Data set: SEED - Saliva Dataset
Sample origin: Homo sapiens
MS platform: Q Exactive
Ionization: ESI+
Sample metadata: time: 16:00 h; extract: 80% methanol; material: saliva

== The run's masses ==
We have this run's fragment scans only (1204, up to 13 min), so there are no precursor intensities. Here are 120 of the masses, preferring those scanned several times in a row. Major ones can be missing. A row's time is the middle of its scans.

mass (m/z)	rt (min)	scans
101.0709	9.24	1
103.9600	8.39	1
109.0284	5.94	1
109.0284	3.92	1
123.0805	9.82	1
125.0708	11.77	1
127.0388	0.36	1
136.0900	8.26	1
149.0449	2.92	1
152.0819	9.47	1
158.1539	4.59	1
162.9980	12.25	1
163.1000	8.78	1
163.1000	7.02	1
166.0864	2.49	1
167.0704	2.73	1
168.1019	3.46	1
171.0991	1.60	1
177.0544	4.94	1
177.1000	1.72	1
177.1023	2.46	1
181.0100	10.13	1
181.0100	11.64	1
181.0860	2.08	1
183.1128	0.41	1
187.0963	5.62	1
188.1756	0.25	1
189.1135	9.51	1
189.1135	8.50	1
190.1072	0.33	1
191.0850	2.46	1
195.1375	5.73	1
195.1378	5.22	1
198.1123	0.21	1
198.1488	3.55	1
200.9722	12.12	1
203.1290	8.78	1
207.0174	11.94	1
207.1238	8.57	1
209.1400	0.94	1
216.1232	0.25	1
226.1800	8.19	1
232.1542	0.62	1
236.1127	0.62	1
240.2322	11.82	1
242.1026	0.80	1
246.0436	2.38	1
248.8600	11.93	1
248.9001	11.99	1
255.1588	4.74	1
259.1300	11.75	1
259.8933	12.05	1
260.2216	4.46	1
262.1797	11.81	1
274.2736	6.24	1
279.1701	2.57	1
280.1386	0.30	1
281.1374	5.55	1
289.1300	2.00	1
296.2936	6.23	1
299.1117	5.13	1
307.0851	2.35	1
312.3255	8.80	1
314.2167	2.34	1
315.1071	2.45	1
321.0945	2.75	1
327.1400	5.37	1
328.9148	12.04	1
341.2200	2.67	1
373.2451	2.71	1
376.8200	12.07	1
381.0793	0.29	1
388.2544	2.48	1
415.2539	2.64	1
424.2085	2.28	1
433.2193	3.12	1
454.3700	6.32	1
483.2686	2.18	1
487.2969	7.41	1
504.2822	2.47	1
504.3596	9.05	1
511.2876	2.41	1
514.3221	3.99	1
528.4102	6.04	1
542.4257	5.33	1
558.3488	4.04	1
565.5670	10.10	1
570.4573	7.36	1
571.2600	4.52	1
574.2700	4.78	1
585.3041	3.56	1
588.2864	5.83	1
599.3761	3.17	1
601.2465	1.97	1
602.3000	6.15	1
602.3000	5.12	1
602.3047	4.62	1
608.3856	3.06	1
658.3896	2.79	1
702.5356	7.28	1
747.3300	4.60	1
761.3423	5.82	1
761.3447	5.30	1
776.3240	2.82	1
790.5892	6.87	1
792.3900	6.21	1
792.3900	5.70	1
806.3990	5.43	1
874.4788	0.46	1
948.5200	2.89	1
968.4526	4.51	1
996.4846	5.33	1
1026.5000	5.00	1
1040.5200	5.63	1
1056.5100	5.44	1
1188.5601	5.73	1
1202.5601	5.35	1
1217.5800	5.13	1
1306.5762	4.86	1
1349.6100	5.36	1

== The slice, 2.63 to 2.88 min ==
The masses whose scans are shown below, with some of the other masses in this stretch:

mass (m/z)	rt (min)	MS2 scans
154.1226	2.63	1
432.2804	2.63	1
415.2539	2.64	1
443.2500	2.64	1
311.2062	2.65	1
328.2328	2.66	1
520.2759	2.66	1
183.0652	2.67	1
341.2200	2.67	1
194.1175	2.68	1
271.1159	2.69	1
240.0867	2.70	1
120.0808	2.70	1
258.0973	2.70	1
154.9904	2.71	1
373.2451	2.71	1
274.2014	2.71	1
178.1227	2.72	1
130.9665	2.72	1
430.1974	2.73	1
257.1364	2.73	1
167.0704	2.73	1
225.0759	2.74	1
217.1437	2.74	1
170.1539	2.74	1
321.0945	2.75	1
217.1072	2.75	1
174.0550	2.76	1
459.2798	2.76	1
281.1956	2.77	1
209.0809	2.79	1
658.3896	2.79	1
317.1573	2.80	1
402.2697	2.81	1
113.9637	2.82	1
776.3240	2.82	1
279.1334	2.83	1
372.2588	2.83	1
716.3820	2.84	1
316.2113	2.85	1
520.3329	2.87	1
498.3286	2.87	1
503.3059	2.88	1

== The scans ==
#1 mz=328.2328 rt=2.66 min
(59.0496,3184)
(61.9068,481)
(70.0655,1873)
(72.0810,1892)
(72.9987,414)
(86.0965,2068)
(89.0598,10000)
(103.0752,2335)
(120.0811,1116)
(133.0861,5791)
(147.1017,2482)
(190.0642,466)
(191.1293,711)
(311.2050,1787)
Composition C14H34NO7+; not identified further. (p = 1.00).
Peak assignments: 147.1017 = C7H15O3+; 133.0861 = C6H13O3+; 103.0752 = C5H11O2+; 89.0598 = C4H9O2+; 59.0496 = C3H7O+

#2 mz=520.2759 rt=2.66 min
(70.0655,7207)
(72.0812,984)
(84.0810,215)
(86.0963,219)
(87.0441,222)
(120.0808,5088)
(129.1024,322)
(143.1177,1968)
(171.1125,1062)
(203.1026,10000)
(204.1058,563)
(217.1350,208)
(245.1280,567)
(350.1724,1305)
Likely formula C25H37N5O7 ([M+H]+, ion C25H38N5O7+). (p = 1.00). Likely class: Polypeptides.
Candidates for C25H37N5O7 [M+H]+, with the chance of each: CC(N)C(=O)NC(C(=O)NC(Cc1ccccc1)C(=O)N1CCCC1C(=O)NC(CO)C(=O)O)C(C)C (in silico) (14%); something else (86%)
Peak assignments: 245.1280 = C14H17N2O2+; 203.1026 = C8H15N2O4+; 171.1125 = C8H15N2O2+; 143.1177 = C7H15N2O+; 120.0808 = C8H10N+; 72.0812 = C4H10N+; 70.0655 = C4H8N+

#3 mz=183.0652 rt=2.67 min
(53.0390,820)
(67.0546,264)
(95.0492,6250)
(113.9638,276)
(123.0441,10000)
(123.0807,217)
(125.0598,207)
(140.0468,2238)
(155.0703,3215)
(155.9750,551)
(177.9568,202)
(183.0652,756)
Putatively Syringaldehyde (C9H10O4, [M+H]+): COc1cc(C=O)cc(OC)c1O.
Peak assignments: 183.0652 = C9H11O4+ precursor; 155.0703 = C8H11O3+; 140.0468 = C7H8O3+•; 123.0441 = C7H7O2+; 95.0492 = C6H7O+; 67.0546 = C5H7+; 53.0390 = C4H5+

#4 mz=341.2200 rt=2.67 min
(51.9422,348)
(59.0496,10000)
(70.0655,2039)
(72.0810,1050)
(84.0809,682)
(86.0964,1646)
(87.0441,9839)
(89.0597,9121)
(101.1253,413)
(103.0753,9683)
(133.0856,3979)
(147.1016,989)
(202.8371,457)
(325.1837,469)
Low-mass fragments fit 147.1016 C7H15O3+, 133.0856 C6H13O3+, 103.0753 C5H11O2+, 89.0597 C4H9O2+, 87.0441 C4H7O2+, 86.0964 C5H12N+, 84.0809 C5H10N+, 72.0810 C4H10N+, 70.0655 C4H8N+, 59.0496 C3H7O+. Possible markers: 133.0856 (polyethylene glycol unit), 89.0597 (polyethylene glycol unit), 86.0964 (leucine or isoleucine immonium).

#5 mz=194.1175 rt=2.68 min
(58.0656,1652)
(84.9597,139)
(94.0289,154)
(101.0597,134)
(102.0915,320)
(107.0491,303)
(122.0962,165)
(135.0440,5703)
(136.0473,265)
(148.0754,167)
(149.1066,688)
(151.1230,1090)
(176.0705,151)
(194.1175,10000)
Tentatively (4-carboxyphenyl)methyl-trimethylazanium, C[N+](C)(C)Cc1ccc(C(=O)O)cc1 (C11H16NO2, [M]+). (p = 0.54).
Candidates for C11H16NO2 [M]+, with the chance of each: (4-carboxyphenyl)methyl-trimethylazanium, C[N+](C)(C)Cc1ccc(C(=O)O)cc1 (54%); (3-carboxyphenyl)methyl-trimethylazanium, C[N+](C)(C)Cc1cccc(C(=O)O)c1 (6%); something else (40%)
Peak assignments: 194.1175 = C11H16NO2+ precursor; 135.0440 = C8H7O2+; 107.0491 = C7H7O+; 102.0915 = C5H12NO+; 58.0656 = C3H8N+

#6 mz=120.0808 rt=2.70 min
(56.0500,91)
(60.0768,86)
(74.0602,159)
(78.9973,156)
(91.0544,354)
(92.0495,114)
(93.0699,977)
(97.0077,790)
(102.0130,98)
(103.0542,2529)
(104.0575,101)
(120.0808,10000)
Composition C8H10N+; not identified further. Possibly formed in the source. (p = 1.00).
Peak assignments: 120.0808 = C8H10N+ precursor; 103.0542 = C8H7+; 93.0699 = C7H9+; 92.0495 = C6H6N+; 91.0544 = C7H7+

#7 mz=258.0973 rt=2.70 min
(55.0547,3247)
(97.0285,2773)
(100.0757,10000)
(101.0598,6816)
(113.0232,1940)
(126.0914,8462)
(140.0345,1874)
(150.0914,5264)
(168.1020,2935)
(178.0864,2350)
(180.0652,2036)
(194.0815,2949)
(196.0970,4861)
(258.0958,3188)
Composition C11H16NO6+; not identified further. (p = 0.98).
Peak assignments: 258.0958 = C11H16NO6+ precursor; 196.0970 = C10H14NO3+; 194.0815 = C10H12NO3+; 180.0652 = C9H10NO3+; 178.0864 = C10H12NO2+; 168.1020 = C9H14NO2+; 150.0914 = C9H12NO+; 140.0345 = C6H6NO3+; 126.0914 = C7H12NO+; 113.0232 = C5H5O3+; 101.0598 = C5H9O2+; 100.0757 = C5H10NO+; 97.0285 = C5H5O2+; 55.0547 = C4H7+

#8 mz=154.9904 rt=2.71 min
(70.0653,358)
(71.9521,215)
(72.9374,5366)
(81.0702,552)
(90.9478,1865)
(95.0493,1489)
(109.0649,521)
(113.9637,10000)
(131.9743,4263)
Likely inorganic or metal-containing ion. (p = 0.80)

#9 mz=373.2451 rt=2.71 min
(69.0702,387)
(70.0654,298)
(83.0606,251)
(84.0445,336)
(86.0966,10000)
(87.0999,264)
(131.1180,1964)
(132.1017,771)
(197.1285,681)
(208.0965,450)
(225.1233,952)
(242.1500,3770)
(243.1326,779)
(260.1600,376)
[M+H]+ of C17H32N4O5; a weak lead is Gln-Leu-Ile, CCC(C)C(NC(=O)C(CC(C)C)NC(=O)C(N)CCC(N)=O)C(=O)O or something close to it. (p = 0.51).
Peak assignments: 242.1500 = C11H20N3O3+; 225.1233 = C11H17N2O3+; 197.1285 = C10H17N2O2+; 132.1017 = C6H14NO2+; 131.1180 = C6H15N2O+; 86.0966 = C5H12N+

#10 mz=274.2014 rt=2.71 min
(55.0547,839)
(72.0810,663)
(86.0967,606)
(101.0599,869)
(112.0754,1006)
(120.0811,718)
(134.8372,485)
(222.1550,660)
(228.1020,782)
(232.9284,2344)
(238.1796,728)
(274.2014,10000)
Likely formula C14H27NO4 ([M+H]+, ion C14H28NO4+). A better scan would help confirm this. (p = 0.89).
Candidates for C14H27NO4 [M+H]+, with the chance of each: O=C(O)CCCCCCCCNCCCCC(=O)O (in silico) (16%); something else (84%)
Peak assignments: 274.2014 = C14H28NO4+ precursor; 238.1796 = C14H24NO2+; 120.0811 = C8H10N+; 112.0754 = C6H10NO+; 101.0599 = C5H9O2+; 86.0967 = C5H12N+; 72.0810 = C4H10N+; 55.0547 = C4H7+

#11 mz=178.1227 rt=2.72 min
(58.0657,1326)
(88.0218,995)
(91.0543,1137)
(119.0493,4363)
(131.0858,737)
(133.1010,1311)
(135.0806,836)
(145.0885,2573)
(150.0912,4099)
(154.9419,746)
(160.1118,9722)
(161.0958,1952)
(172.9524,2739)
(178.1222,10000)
Likely formula C11H15NO ([M+H]+, ion C11H16NO+). (p = 0.93).
Peak assignments: 178.1222 = C11H16NO+ precursor; 161.0958 = C11H13O+; 160.1118 = C11H14N+; 150.0912 = C9H12NO+; 145.0885 = C10H11N+•; 135.0806 = C9H11O+; 133.1010 = C10H13+; 131.0858 = C10H11+; 119.0493 = C8H7O+; 91.0543 = C7H7+; 58.0657 = C3H8N+

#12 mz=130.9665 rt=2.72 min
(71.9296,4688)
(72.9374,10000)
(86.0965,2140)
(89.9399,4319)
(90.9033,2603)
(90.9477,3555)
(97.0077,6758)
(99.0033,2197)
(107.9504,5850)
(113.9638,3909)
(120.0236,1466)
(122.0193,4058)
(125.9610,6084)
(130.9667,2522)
Likely iron adduct ion: FeC2H5NO2+. (p = 0.97)

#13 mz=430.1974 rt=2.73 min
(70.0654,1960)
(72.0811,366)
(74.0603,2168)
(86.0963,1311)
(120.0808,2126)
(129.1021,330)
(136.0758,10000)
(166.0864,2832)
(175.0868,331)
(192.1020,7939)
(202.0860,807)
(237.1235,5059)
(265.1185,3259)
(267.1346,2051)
Likely Tyr-Thr-Phe, CC(O)C(NC(=O)C(N)Cc1ccc(O)cc1)C(=O)NC(Cc1ccccc1)C(=O)O or a close isomer (C22H27N3O6, [M+H]+). (p = 0.75).
Peak assignments: 267.1346 = C13H19N2O4+; 265.1185 = C13H17N2O4+; 237.1235 = C12H17N2O3+; 202.0860 = C12H12NO2+; 192.1020 = C11H14NO2+; 166.0864 = C9H12NO2+; 136.0758 = C8H10NO+; 120.0808 = C8H10N+; 86.0963 = C5H12N+; 74.0603 = C3H8NO+; 70.0654 = C4H8N+

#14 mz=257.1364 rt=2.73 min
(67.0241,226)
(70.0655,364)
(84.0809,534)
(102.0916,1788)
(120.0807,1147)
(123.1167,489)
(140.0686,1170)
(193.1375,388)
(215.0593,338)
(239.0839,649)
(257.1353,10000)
Low-mass fragments fit 123.1167 C9H15+, 120.0807 C8H10N+, 102.0916 C5H12NO+, 84.0809 C5H10N+, 70.0655 C4H8N+. Possible markers: 120.0807 (phenylalanine immonium), 84.0809 (lysine or pipecolate immonium), 70.0655 (proline immonium).

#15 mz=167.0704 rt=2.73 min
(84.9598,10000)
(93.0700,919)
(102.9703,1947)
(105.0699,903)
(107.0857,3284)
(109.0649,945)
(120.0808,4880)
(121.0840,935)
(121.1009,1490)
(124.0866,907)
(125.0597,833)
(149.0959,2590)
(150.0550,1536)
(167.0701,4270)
Low-mass fragments fit 125.0597 C7H9O2+, 109.0649 C7H9O+, 107.0857 C8H11+, 105.0699 C8H9+, 93.0700 C7H9+.

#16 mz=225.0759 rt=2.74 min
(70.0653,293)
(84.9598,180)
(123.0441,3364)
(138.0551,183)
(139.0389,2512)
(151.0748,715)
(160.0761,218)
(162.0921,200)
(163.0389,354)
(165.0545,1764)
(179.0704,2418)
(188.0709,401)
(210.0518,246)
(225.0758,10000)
Composition C11H13O5+; not identified further. (p = 1.00).
Peak assignments: 225.0758 = C11H13O5+ precursor; 179.0704 = C10H11O3+; 165.0545 = C9H9O3+; 163.0389 = C9H7O3+; 151.0748 = C9H11O2+; 139.0389 = C7H7O3+; 123.0441 = C7H7O2+

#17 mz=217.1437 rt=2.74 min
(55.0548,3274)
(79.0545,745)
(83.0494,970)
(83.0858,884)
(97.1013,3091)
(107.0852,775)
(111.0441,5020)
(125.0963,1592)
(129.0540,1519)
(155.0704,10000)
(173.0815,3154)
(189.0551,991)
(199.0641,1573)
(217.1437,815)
Likely formula C11H20O4 ([M+H]+, ion C11H21O4+). (p = 0.91).
Peak assignments: 217.1437 = C11H21O4+ precursor; 173.0815 = C8H13O4+; 155.0704 = C8H11O3+; 129.0540 = C6H9O3+; 125.0963 = C8H13O+; 111.0441 = C6H7O2+; 107.0852 = C8H11+; 97.1013 = C7H13+; 83.0858 = C6H11+; 83.0494 = C5H7O+; 79.0545 = C6H7+; 55.0548 = C4H7+

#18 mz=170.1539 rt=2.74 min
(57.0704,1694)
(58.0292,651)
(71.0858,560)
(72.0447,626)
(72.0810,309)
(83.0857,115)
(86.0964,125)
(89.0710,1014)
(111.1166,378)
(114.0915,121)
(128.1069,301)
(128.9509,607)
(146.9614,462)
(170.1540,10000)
Likely formula C10H19NO ([M+H]+, ion C10H20NO+). (p = 0.87).
Peak assignments: 170.1540 = C10H20NO+ precursor; 128.1069 = C7H14NO+; 114.0915 = C6H12NO+; 111.1166 = C8H15+; 86.0964 = C5H12N+; 83.0857 = C6H11+; 72.0810 = C4H10N+; 72.0447 = C3H6NO+; 71.0858 = C5H11+; 58.0292 = C2H4NO+; 57.0704 = C4H9+

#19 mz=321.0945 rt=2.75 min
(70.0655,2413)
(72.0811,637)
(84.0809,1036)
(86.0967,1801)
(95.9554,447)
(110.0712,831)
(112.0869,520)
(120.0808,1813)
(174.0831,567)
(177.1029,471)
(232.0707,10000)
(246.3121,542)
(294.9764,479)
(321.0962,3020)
Low-mass fragments fit 120.0808 C8H10N+, 112.0869 C5H10N3+, 110.0712 C5H8N3+, 86.0967 C5H12N+, 84.0809 C5H10N+, 72.0811 C4H10N+, 70.0655 C4H8N+. Possible markers: 120.0808 (phenylalanine immonium), 86.0967 (leucine or isoleucine immonium), 70.0655 (proline immonium). Tentative formulas, best first: C12H13N6O5+, score 0.17.

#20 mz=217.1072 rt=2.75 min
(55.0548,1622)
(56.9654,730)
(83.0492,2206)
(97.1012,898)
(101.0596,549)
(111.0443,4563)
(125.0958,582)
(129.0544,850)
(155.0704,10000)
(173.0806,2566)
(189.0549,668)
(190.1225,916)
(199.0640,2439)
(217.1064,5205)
Likely formula C10H16O5 ([M+H]+, ion C10H17O5+). (p = 0.78).
Peak assignments: 217.1064 = C10H17O5+ precursor; 173.0806 = C8H13O4+; 155.0704 = C8H11O3+; 129.0544 = C6H9O3+; 125.0958 = C8H13O+; 111.0443 = C6H7O2+; 101.0596 = C5H9O2+; 97.1012 = C7H13+; 83.0492 = C5H7O+; 55.0548 = C4H7+

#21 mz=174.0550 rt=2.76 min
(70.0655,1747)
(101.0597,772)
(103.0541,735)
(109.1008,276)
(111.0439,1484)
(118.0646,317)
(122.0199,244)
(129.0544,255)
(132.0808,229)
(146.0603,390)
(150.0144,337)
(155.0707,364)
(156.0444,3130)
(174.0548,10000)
Composition C10H8NO2+; not identified further.

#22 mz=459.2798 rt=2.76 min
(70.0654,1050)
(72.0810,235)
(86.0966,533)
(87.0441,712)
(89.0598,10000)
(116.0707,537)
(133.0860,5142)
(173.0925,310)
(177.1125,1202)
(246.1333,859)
Low-mass fragments fit 133.0860 C6H13O3+, 116.0707 C5H10NO2+, 89.0598 C4H9O2+, 87.0441 C4H7O2+, 86.0966 C5H12N+, 70.0654 C4H8N+. Possible markers: 133.0860 (polyethylene glycol unit), 89.0598 (polyethylene glycol unit).

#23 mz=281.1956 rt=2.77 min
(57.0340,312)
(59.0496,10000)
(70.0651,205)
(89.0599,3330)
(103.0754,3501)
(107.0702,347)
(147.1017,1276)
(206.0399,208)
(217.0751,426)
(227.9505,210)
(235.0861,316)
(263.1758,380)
Likely formula C13H28O6 ([M+H]+, ion C13H29O6+). (p = 0.99).
Peak assignments: 147.1017 = C7H15O3+; 103.0754 = C5H11O2+; 89.0599 = C4H9O2+; 59.0496 = C3H7O+

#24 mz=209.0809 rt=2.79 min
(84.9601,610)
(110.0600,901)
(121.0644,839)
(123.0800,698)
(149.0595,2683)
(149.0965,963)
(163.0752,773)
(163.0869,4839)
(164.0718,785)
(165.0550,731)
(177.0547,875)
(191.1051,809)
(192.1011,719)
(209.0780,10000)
Losses from the precursor: CH4O to 177.0547, CH2O2 to 163.0752, C2H4O2 to 149.0595, C3H2O3 to 123.0800. Low-mass fragments fit 149.0965 C10H13O+.

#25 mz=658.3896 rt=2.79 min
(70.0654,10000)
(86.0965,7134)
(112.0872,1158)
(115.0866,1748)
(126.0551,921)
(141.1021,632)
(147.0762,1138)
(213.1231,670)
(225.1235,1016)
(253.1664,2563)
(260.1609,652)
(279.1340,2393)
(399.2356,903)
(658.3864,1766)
Low-mass fragments fit 147.0762 C5H11N2O3+, 141.1021 C7H13N2O+, 126.0551 C6H8NO2+, 115.0866 C5H11N2O+, 112.0872 C5H10N3+, 86.0965 C5H12N+, 70.0654 C4H8N+. Possible markers: 86.0965 (leucine or isoleucine immonium), 70.0654 (proline immonium).

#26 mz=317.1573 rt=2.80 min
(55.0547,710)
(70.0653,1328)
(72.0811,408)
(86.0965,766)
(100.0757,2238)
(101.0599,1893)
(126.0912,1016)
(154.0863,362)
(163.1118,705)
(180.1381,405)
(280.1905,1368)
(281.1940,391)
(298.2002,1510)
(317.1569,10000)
Low-mass fragments fit 163.1118 C11H15O+, 154.0863 C8H12NO2+, 126.0912 C7H12NO+, 101.0599 C5H9O2+, 100.0757 C5H10NO+, 86.0965 C5H12N+, 72.0811 C4H10N+, 70.0653 C4H8N+, 55.0547 C4H7+. Possible markers: 86.0965 (leucine or isoleucine immonium), 70.0653 (proline immonium).

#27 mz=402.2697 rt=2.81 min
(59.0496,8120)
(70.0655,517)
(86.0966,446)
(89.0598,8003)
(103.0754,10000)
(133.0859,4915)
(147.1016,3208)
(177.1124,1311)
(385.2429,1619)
Tentatively COCCOCCOCCOCCOCCOCCOCCOCCO (C17H36O9, [M+NH4]+). (p = 0.70).
Candidates for C17H36O9 [M+NH4]+, with the chance of each: COCCOCCOCCOCCOCCOCCOCCOCCO (70%); something else (30%)
Peak assignments: 385.2429 = C17H37O9+; 177.1124 = C8H17O4+; 147.1016 = C7H15O3+; 133.0859 = C6H13O3+; 103.0754 = C5H11O2+; 89.0598 = C4H9O2+; 59.0496 = C3H7O+

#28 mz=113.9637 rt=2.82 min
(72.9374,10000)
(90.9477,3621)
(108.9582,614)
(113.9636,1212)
Likely iron adduct ion: FeC2H4NO+. (p = 0.97)

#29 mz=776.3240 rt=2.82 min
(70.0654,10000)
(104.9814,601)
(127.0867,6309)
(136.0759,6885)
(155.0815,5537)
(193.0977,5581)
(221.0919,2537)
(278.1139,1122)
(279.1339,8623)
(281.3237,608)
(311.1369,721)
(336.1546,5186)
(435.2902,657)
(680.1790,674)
Likely formula C38H45N7O11 ([M+H]+, ion C38H46N7O11+). (p = 0.96).
Candidates for C38H45N7O11 [M+H]+, with the chance of each: NCC(=O)NC(Cc1ccc(O)cc1)C(=O)NCC(=O)NC(Cc1ccc(O)cc1)C(=O)NCC(=O)N1CCCC1C(=O)NC(Cc1ccc(O)cc1)C(=O)O (in silico) (18%); something else (82%)
Peak assignments: 435.2902 = C29H39O3+; 336.1546 = C16H22N3O5+; 279.1339 = C14H19N2O4+; 278.1139 = C13H16N3O4+; 221.0919 = C11H13N2O3+; 193.0977 = C10H13N2O2+; 155.0815 = C7H11N2O2+; 136.0759 = C8H10NO+; 127.0867 = C6H11N2O+; 104.9814 = C2HO5+; 70.0654 = C4H8N+

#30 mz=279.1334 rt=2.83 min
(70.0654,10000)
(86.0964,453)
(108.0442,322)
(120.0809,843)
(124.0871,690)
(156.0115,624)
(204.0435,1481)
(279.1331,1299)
Likely prolyltyrosine, O=C(O)C(Cc1ccc(O)cc1)NC(=O)C1CCCN1 or a close isomer (C14H18N2O4, [M+H]+). (p = 0.72).
Peak assignments: 279.1331 = C14H19N2O4+ precursor; 120.0809 = C8H10N+; 86.0964 = C5H12N+; 70.0654 = C4H8N+

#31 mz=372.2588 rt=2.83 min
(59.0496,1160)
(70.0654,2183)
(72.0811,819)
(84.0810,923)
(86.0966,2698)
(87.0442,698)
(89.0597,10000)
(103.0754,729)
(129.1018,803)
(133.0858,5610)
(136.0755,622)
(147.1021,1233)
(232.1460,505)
Composition C16H38NO8+; not identified further. (p = 1.00).
Peak assignments: 147.1021 = C7H15O3+; 133.0858 = C6H13O3+; 103.0754 = C5H11O2+; 89.0597 = C4H9O2+; 87.0442 = C4H7O2+; 59.0496 = C3H7O+

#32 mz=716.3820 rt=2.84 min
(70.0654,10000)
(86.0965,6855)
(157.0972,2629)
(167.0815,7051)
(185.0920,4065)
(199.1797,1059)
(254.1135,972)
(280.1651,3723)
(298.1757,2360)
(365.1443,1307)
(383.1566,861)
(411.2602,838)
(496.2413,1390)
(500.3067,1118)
Likely formula C31H53N7O12 ([M+H]+, ion C31H54N7O12+). (p = 0.98). Likely class: Polypeptides.
Peak assignments: 496.2413 = C22H34N5O8+; 383.1566 = C16H23N4O7+; 298.1757 = C14H24N3O4+; 280.1651 = C14H22N3O3+; 254.1135 = C11H16N3O4+; 199.1797 = C11H23N2O+; 185.0920 = C8H13N2O3+; 167.0815 = C8H11N2O2+; 157.0972 = C7H13N2O2+; 86.0965 = C5H12N+; 70.0654 = C4H8N+

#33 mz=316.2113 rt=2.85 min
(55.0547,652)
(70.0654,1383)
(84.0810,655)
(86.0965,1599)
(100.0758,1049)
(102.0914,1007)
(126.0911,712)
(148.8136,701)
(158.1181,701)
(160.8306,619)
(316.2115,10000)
Tentative composition C16H30NO5+. A better scan would help confirm this. (p = 0.79).
Peak assignments: 316.2115 = C16H30NO5+ precursor; 158.1181 = C8H16NO2+; 126.0911 = C7H12NO+; 102.0914 = C5H12NO+; 100.0758 = C5H10NO+; 86.0965 = C5H12N+; 84.0810 = C5H10N+; 70.0654 = C4H8N+; 55.0547 = C4H7+

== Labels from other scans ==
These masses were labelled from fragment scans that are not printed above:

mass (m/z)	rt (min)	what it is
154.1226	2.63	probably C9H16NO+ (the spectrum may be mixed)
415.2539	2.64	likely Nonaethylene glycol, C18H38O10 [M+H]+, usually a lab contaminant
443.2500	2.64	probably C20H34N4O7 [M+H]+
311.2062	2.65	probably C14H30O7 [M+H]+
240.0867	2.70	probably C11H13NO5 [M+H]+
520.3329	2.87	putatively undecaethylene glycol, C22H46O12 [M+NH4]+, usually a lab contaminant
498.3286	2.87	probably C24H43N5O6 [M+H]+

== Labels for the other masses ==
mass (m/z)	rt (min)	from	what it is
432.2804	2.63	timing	probably [M+NH4]+ of the molecule that gives 415.2539 (likely Nonaethylene glycol), usually a lab contaminant
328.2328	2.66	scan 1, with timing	probably [M+NH4]+ of the molecule that gives 311.2062 (C14H30O7)
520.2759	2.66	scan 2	probably C25H37N5O7 [M+H]+
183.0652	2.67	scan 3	putatively Syringaldehyde, C9H10O4 [M+H]+
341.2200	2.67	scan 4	no label
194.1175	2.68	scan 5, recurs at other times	tentatively (4-carboxyphenyl)methyl-trimethylazanium, C11H16NO2 [M]+, usually a lab contaminant (perhaps background, or a peak's tail)
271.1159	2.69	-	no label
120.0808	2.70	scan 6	C8H10N+
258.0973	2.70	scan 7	C11H16NO6+
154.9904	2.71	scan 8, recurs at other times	probably an inorganic or metal-containing ion (perhaps background, or a peak's tail)
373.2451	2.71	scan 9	tentatively Gln-Leu-Ile or an isomer, C17H32N4O5 [M+H]+
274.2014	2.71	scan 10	probably C14H27NO4 [M+H]+
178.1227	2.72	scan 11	probably C11H15NO [M+H]+
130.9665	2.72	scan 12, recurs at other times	probably an iron adduct ion (perhaps background, or a peak's tail)
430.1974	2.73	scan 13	likely Tyr-Thr-Phe or an isomer, C22H27N3O6 [M+H]+
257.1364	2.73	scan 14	no label
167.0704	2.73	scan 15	no label
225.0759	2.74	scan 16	C11H13O5+
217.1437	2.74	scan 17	probably C11H20O4 [M+H]+
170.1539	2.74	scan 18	probably C10H19NO [M+H]+
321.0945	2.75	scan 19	no label
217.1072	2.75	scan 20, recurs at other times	probably C10H16O5 [M+H]+ (perhaps background, or a peak's tail)
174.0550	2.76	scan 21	probably C10H8NO2+
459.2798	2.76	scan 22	no label
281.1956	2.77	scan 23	probably C13H28O6 [M+H]+
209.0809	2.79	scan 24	no label
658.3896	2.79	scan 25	no label
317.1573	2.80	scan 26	no label
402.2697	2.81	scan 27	tentatively COCCOCCOCCOCCOCCOCCOCCOCCO, C17H36O9 [M+NH4]+, usually a lab contaminant
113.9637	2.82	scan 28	probably an iron adduct ion
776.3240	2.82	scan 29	probably C38H45N7O11 [M+H]+
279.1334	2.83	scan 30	likely prolyltyrosine or an isomer, C14H18N2O4 [M+H]+
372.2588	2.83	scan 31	C16H38NO8+
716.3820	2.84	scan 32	probably C31H53N7O12 [M+H]+
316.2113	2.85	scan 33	tentatively C16H30NO5+
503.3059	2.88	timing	probably [M+H]+ of the molecule that gives 520.3329 (putatively undecaethylene glycol), usually a lab contaminant

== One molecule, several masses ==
- At 2.64 min, 2 masses probably come from one molecule, likely Nonaethylene glycol (C18H38O10), usually a lab contaminant: 415.2539 [M+H]+ and 432.2804 [M+NH4]+.
- At 2.65 min, 2 masses probably come from one molecule, C14H30O7: 311.2062 [M+H]+ and 328.2328 [M+NH4]+.
- At 2.87 min, 2 masses probably come from one molecule, putatively undecaethylene glycol (C22H46O12), usually a lab contaminant: 520.3329 [M+NH4]+ and 503.3059 [M+H]+.